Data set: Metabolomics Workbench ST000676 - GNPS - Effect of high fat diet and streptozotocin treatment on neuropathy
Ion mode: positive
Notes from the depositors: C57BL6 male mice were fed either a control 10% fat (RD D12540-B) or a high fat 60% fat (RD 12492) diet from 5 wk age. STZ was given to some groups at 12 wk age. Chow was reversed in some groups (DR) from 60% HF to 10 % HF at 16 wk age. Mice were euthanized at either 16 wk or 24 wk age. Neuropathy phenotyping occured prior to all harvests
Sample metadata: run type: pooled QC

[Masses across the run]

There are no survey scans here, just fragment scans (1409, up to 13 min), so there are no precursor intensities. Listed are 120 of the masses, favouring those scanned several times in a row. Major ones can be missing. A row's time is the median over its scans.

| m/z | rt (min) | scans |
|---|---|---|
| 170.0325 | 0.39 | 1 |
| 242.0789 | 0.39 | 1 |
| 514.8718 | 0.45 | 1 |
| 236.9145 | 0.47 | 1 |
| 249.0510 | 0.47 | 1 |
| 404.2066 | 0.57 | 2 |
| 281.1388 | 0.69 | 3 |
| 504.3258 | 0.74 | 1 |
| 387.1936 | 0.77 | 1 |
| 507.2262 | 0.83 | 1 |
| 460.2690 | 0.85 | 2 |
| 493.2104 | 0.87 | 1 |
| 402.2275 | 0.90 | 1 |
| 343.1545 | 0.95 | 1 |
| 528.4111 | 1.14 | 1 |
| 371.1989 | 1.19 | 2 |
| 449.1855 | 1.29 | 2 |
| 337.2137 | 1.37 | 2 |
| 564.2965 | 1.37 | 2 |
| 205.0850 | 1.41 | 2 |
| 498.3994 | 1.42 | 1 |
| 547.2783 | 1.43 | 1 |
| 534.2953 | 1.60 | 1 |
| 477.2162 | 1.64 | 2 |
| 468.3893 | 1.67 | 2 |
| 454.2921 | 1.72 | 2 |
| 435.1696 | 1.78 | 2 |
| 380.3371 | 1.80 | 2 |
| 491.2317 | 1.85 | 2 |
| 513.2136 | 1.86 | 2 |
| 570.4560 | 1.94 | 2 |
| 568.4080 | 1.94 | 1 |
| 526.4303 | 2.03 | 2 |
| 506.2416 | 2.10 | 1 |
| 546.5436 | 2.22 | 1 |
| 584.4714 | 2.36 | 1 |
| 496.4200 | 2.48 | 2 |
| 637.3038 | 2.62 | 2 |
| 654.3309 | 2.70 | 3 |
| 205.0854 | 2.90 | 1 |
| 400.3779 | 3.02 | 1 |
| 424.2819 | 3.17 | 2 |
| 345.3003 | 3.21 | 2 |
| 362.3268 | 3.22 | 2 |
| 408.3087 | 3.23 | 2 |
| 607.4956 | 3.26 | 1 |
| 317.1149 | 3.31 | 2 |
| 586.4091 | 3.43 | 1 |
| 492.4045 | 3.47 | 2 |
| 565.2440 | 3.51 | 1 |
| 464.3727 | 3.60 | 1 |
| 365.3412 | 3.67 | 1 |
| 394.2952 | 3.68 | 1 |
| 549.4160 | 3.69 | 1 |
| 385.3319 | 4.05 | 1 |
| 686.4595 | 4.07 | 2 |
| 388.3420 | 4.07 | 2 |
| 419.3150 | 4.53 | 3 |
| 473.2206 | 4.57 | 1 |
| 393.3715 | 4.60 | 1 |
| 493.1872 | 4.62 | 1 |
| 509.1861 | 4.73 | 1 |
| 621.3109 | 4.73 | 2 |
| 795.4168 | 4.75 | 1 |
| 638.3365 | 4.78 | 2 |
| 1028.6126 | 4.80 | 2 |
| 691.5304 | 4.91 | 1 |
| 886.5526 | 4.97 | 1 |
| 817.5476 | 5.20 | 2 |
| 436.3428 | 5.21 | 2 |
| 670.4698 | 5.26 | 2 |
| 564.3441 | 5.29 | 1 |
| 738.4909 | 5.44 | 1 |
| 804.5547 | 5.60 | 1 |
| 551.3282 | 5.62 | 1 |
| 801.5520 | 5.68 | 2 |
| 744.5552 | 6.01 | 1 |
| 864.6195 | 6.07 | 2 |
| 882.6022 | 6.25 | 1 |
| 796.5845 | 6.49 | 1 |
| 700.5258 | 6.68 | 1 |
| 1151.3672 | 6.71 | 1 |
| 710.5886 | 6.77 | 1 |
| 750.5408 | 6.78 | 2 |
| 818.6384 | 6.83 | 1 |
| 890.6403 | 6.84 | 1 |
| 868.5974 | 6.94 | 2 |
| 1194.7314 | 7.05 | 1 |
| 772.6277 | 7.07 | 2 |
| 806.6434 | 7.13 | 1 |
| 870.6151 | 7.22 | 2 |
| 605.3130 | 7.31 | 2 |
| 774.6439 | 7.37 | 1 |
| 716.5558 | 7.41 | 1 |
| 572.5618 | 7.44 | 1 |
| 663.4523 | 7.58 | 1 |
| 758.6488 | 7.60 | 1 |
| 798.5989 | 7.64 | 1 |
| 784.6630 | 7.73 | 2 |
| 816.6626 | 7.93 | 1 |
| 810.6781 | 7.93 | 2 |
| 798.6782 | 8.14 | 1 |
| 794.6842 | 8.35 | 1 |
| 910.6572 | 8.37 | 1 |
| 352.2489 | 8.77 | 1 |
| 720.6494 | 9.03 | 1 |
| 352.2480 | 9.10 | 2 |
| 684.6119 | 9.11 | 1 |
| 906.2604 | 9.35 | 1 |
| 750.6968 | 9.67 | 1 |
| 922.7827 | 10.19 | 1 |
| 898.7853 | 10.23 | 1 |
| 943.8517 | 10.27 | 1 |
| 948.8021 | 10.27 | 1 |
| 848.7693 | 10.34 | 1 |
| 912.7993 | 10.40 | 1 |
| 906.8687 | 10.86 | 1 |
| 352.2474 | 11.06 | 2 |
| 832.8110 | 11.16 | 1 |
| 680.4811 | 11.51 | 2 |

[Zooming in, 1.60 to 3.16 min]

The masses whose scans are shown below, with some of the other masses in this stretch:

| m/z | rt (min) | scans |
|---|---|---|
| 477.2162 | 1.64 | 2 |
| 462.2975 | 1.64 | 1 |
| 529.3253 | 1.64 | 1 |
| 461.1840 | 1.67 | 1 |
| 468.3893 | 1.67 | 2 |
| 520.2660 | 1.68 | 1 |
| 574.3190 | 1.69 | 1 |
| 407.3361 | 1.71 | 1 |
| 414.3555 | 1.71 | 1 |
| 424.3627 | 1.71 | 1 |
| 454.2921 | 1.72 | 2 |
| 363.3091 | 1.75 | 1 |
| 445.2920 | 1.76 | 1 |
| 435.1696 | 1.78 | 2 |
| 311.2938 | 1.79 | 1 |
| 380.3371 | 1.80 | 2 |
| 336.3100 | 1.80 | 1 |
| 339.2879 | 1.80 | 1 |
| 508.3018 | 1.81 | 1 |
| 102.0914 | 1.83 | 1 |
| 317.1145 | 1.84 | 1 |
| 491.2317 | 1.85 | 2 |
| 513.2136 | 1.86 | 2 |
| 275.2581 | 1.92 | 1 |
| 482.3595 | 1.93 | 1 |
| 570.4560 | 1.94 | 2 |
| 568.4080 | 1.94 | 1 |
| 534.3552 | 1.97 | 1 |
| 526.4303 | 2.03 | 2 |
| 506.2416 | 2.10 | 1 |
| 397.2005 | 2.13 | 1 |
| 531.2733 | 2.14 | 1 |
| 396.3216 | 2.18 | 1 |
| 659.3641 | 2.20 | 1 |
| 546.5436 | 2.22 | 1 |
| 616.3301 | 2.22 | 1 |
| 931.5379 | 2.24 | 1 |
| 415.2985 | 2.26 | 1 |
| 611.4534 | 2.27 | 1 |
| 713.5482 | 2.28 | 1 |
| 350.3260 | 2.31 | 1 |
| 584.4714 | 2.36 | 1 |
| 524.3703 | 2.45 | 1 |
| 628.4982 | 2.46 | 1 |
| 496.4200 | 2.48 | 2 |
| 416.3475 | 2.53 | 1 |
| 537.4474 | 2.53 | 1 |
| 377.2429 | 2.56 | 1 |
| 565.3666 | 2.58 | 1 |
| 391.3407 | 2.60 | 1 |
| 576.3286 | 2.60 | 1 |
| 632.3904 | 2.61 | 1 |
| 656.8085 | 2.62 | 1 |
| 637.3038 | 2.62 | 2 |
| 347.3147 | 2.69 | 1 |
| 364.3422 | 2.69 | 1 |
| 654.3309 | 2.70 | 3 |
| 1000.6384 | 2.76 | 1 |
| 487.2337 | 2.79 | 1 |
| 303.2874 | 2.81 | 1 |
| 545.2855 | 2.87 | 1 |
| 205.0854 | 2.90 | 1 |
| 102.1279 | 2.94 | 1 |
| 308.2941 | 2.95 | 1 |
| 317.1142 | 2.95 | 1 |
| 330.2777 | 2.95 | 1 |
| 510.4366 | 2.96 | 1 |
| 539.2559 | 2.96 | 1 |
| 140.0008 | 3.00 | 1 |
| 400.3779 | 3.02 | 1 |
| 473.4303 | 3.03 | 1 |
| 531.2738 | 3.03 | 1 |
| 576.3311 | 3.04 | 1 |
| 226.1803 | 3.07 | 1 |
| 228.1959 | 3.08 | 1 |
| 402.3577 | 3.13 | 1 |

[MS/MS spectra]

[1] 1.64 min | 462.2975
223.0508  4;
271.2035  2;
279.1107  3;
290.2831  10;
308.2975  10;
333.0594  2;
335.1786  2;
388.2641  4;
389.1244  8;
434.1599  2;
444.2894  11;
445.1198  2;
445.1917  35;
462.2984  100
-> Tentative composition C23H45NO6P+. This ion alone may not settle the call.

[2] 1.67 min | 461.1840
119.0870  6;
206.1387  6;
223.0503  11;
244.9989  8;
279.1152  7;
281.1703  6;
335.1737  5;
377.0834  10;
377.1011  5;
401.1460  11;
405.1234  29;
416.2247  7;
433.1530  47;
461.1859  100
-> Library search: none. No formula scored well. Neutral losses: C2H4 to 433.1530, C4H8 to 405.1234.

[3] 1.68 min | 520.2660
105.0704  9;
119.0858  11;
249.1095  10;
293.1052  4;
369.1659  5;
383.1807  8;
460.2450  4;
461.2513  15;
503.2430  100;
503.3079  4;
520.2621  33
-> Tentative composition C22H44NNaO9P+. This ion alone may not settle the call.

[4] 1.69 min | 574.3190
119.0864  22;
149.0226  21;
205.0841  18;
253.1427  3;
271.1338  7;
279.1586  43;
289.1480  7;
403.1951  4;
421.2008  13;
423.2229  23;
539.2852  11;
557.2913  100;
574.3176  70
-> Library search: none. No formula scored well. Neutral losses: NH3 to 557.2913, H2O + NH3 to 539.2852. Low-mass fragments fit 119.0864 C9H11+.

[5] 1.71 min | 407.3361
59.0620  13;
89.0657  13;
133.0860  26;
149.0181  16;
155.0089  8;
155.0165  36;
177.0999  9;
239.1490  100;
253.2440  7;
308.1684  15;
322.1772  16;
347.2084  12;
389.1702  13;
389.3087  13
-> Ion C22H47O6+, likely [M+H]+ of C22H46O6; structure open.

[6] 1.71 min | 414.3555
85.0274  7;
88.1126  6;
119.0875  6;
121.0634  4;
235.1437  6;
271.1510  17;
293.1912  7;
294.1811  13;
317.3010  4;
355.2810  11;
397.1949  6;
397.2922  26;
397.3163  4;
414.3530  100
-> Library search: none. No formula scored well. Neutral losses: C3H9N to 355.2810. Low-mass fragments fit 88.1126 C5H14N+.

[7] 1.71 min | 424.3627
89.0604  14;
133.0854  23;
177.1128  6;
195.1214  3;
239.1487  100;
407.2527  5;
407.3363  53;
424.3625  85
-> Appears at about the same time as scan 5, and the two masses fit one molecule, C22H46O6, as [M+H]+ there and [M+NH4]+ here. Likely Laureth-5, CCCCCCCCCCCCOCCOCCOCCOCCOCCO or a close isomer (C22H46O6, [M+NH4]+). Class: Organooxygen compounds.
Peaks:
m/z 239.1487 C10H23O6+
m/z 407.3363 C22H47O6+
m/z 424.3625 C22H50NO6+ (precursor)

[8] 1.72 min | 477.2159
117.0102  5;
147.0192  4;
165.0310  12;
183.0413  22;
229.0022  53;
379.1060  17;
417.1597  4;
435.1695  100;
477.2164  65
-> Tentative composition C22H39O7P2+.
Peaks:
m/z 165.0310 C5H10O4P+
m/z 229.0022 C5H11O6P2+
m/z 379.1060 C15H25O7P2+
m/z 435.1695 C19H33O7P2+
m/z 477.2164 C22H39O7P2+ (precursor)

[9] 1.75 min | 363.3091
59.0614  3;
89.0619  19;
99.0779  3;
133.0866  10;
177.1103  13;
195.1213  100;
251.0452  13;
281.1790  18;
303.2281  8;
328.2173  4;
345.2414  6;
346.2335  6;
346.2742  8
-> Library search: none. Ranked ion formulas (unconfirmed): C20H43O5+, score 0.14. Low-mass fragments fit 133.0866 C6H13O3+.

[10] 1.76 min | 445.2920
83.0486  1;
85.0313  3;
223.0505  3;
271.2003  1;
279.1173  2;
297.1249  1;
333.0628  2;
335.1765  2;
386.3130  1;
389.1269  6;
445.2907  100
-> Elutes with scan 7, and together they fit one molecule, C22H46O6, as [M+NH4]+ there and [M+K]+ here. So this ion is probably C22H46KO6+.

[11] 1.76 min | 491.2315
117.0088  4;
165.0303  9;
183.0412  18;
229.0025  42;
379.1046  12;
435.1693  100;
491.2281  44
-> Tentative composition C23H41O7P2+. Class: Benzene and substituted derivatives.
Peaks:
m/z 165.0303 C5H10O4P+
m/z 229.0025 C5H11O6P2+
m/z 379.1046 C15H25O7P2+
m/z 435.1693 C19H33O7P2+
m/z 491.2281 C23H41O7P2+ (precursor)

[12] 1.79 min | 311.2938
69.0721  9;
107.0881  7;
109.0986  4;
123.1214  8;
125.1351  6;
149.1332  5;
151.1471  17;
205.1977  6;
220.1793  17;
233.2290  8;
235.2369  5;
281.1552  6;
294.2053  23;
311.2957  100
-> Tentative composition C20H39O2+.

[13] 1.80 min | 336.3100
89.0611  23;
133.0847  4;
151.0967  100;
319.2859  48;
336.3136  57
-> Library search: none. No formula scored well.

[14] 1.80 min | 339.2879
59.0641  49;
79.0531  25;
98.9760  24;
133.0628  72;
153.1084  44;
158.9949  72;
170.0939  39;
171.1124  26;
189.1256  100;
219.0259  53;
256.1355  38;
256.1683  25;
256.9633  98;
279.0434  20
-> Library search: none. No formula scored well.

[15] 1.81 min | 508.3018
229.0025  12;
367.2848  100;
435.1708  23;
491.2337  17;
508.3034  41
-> Composition C24H47NO8P+; not identified further.
Peaks:
m/z 367.2848 C22H39O4+
m/z 508.3034 C24H47NO8P+ (precursor)

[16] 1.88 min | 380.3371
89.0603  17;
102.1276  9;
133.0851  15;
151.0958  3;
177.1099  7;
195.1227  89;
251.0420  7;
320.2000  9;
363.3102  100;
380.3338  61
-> Likely 3,6,9,12-Tetraoxatetracosan-1-ol, CCCCCCCCCCCCOCCOCCOCCOCCO or a close isomer (C20H42O5, [M+NH4]+).
Peaks:
m/z 195.1227 C8H19O5+
m/z 363.3102 C20H43O5+
m/z 380.3338 C20H46NO5+ (precursor)

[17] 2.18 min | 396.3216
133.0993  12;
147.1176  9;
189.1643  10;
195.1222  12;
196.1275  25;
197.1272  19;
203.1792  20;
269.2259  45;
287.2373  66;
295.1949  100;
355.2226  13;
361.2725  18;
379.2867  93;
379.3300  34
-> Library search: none. No formula scored well. Low-mass fragments fit 147.1176 C11H15+.

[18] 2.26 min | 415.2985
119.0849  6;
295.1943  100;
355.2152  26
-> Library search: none. Ranked ion formulas (unconfirmed): C22H43N2O3S+, score 0.18. Low-mass fragments fit 119.0849 C9H11+.

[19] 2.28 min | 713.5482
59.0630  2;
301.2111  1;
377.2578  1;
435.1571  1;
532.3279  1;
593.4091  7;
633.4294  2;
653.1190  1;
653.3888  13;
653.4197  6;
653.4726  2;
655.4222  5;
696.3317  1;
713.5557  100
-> Tentative composition C36H77N2O11+. This ion alone may not settle the call.

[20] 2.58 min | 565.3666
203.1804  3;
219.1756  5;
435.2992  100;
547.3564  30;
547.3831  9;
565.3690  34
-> Ion C31H53N2O5S+, likely [M+H]+ of C31H52N2O5S; structure open. Class: Fatty Acyls.
Peaks:
m/z 219.1756 C15H23O+
m/z 435.2992 C28H39N2O2+
m/z 547.3564 C31H51N2O4S+
m/z 565.3690 C31H53N2O5S+ (precursor)

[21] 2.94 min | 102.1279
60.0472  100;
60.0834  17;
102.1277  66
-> Tentative composition C6H16N+.

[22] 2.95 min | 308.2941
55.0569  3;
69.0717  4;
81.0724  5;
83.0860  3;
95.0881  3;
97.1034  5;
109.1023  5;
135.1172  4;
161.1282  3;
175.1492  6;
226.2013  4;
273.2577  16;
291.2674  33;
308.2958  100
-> Composition C20H38NO+; not identified further. A better scan would help confirm this.
Peaks:
m/z 83.0860 C6H11+
m/z 135.1172 C10H15+
m/z 273.2577 C20H33+
m/z 291.2674 C20H35O+
m/z 308.2958 C20H38NO+ (precursor)

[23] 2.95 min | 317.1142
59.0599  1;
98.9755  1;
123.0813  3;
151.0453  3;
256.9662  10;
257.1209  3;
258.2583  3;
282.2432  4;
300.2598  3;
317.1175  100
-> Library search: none. No formula scored well. Low-mass fragments fit 123.0813 C8H11O+, 59.0599 C2H7N2+.

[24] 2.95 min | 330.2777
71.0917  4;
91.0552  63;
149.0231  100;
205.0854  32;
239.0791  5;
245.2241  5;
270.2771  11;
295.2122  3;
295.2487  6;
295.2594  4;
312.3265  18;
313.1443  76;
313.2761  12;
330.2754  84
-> Tentative composition C20H37NNaO+. This ion alone may not settle the call.

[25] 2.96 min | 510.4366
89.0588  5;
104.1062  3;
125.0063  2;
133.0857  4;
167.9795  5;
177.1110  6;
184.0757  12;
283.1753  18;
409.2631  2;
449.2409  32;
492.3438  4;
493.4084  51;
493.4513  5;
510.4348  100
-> Tentatively CCCCCCCCCCCCCCCOCCOCCOCCOCCOCCOCCO or a related isomer (C27H56O7, [M+NH4]+).
Peaks:
m/z 283.1753 C12H27O7+
m/z 493.4084 C27H57O7+
m/z 510.4348 C27H60NO7+ (precursor)

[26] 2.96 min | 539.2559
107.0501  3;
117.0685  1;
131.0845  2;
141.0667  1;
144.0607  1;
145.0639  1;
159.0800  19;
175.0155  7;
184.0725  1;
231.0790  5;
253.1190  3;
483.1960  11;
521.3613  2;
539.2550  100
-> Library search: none. No formula scored well. Neutral losses: C4H8 to 483.1960. Low-mass fragments fit 107.0501 C7H7O+.

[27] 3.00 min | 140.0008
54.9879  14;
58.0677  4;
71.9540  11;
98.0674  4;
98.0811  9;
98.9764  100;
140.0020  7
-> Likely inorganic or metal-containing ion.

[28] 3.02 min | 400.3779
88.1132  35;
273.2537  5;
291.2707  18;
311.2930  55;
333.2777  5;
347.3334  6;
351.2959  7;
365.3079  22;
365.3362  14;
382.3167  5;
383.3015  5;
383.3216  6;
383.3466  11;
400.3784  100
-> Tentative composition C24H50NO3+. A better scan would help confirm this.

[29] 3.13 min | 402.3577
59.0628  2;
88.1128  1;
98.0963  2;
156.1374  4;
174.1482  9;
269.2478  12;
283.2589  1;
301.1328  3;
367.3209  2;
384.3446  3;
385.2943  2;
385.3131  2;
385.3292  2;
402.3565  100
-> Ion C23H48NO4+, likely [M+H]+ of C23H47NO4; structure open.
Peaks:
m/z 88.1128 C5H14N+
m/z 98.0963 C6H12N+
m/z 156.1374 C9H18NO+
m/z 174.1482 C9H20NO2+
m/z 269.2478 C17H33O2+
m/z 367.3209 C23H43O3+
m/z 384.3446 C23H46NO3+
m/z 385.3292 C23H45O4+
m/z 402.3565 C23H48NO4+ (precursor)

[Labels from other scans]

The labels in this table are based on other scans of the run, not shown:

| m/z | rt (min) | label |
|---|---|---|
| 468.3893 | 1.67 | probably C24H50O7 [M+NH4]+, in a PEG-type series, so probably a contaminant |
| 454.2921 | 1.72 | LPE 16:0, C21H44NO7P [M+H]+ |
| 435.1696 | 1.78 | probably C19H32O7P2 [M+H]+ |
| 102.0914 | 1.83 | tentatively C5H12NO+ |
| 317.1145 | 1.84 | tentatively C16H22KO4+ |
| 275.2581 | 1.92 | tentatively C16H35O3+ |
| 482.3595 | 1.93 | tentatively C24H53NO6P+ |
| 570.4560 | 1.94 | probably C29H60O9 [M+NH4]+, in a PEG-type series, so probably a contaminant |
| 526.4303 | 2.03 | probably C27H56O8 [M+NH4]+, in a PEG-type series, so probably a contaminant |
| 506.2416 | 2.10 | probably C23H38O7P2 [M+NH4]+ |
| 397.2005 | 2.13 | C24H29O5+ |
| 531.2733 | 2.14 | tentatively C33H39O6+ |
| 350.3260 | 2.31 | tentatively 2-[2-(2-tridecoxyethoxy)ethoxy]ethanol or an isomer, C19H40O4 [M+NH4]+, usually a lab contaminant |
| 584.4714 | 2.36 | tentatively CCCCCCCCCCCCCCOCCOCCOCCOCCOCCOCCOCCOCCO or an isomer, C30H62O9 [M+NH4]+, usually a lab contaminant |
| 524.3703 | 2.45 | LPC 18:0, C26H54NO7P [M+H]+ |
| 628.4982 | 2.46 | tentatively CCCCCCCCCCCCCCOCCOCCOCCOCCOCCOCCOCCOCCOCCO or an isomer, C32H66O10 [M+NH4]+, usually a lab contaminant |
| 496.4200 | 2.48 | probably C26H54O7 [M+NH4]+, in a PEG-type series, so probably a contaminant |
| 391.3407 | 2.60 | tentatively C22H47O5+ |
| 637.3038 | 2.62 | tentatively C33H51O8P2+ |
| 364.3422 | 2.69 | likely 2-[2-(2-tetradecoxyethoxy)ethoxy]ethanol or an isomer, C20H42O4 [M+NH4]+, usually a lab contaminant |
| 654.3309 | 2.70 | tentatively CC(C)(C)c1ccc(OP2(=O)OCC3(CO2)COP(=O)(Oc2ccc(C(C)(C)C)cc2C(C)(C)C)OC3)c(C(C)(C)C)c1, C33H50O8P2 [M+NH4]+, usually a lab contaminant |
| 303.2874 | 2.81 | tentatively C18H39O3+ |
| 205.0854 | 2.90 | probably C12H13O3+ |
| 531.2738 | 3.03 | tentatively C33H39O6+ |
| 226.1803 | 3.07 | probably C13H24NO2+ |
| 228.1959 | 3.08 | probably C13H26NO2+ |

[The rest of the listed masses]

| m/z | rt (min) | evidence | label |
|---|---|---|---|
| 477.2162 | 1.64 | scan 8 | tentatively C22H39O7P2+ |
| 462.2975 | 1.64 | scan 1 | tentatively C23H45NO6P+ |
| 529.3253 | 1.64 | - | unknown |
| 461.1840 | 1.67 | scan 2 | unknown |
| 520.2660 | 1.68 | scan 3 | tentatively C22H44NNaO9P+ |
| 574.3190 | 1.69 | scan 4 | unknown |
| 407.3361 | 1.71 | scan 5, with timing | probably [M+H]+ of the molecule that gives 424.3627 (likely Laureth-5 or an isomer), usually a lab contaminant |
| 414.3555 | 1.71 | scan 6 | unknown |
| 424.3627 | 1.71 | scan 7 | likely Laureth-5 or an isomer, C22H46O6 [M+NH4]+, usually a lab contaminant |
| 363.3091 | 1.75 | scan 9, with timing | probably [M+H]+ of the molecule that gives 380.3371 (likely 3,6,9,12-Tetraoxatetracosan-1-ol or an isomer), usually a lab contaminant |
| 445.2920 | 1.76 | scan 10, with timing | probably [M+K]+ of the molecule that gives 424.3627 (likely Laureth-5 or an isomer), usually a lab contaminant |
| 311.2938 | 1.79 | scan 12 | tentatively C20H39O2+ |
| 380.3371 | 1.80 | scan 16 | likely 3,6,9,12-Tetraoxatetracosan-1-ol or an isomer, C20H42O5 [M+NH4]+, usually a lab contaminant |
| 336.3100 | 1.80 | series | likely an ethoxylated polymer, in a series 44.026 Da apart in neutral mass |
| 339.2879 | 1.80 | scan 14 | unknown |
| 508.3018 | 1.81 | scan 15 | C24H47NO8P+ |
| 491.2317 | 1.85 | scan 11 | tentatively C23H41O7P2+ |
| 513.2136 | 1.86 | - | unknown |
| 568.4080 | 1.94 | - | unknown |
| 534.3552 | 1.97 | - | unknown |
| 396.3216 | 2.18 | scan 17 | unknown |
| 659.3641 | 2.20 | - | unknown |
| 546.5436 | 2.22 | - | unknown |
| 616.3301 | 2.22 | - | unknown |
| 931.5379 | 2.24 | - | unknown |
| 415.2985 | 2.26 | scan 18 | unknown |
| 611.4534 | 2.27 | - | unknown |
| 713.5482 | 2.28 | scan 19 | tentatively C36H77N2O11+ |
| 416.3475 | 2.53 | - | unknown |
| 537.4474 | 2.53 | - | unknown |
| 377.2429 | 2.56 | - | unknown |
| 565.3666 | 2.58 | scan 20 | probably C31H52N2O5S [M+H]+ |
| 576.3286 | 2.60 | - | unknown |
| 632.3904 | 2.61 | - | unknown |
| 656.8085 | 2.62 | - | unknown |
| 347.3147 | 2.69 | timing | probably [M+H]+ of the molecule that gives 364.3422 (likely 2-[2-(2-tetradecoxyethoxy)ethoxy]ethanol or an isomer), usually a lab contaminant |
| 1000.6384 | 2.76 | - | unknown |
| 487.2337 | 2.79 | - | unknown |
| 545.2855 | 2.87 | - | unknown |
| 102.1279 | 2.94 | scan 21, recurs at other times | tentatively C6H16N+ (perhaps background, or a peak's tail) |
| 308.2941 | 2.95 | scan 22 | probably C20H38NO+ |
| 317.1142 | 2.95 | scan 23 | unknown |
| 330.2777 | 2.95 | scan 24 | tentatively C20H37NNaO+ |
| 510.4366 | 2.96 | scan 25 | tentatively CCCCCCCCCCCCCCCOCCOCCOCCOCCOCCOCCO or an isomer, C27H56O7 [M+NH4]+, usually a lab contaminant |
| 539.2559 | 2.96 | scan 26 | unknown |
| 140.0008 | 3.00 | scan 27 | probably an inorganic or metal-containing ion |
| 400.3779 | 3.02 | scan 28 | tentatively C24H50NO3+ |
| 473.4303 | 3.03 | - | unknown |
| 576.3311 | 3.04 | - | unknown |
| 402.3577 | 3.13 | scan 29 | probably C23H47NO4 [M+H]+ |

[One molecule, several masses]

- At 1.71 min, 3 masses probably come from one molecule, likely Laureth-5 or an isomer (C22H46O6), usually a lab contaminant: 424.3627 [M+NH4]+, 407.3361 [M+H]+ and 445.2920 [M+K]+.
- At 1.80 min, 2 masses probably come from one molecule, likely 3,6,9,12-Tetraoxatetracosan-1-ol or an isomer (C20H42O5), usually a lab contaminant: 380.3371 [M+NH4]+ and 363.3091 [M+H]+.
- At 2.69 min, 2 masses probably come from one molecule, likely 2-[2-(2-tetradecoxyethoxy)ethoxy]ethanol or an isomer (C20H42O4), usually a lab contaminant: 364.3422 [M+NH4]+ and 347.3147 [M+H]+.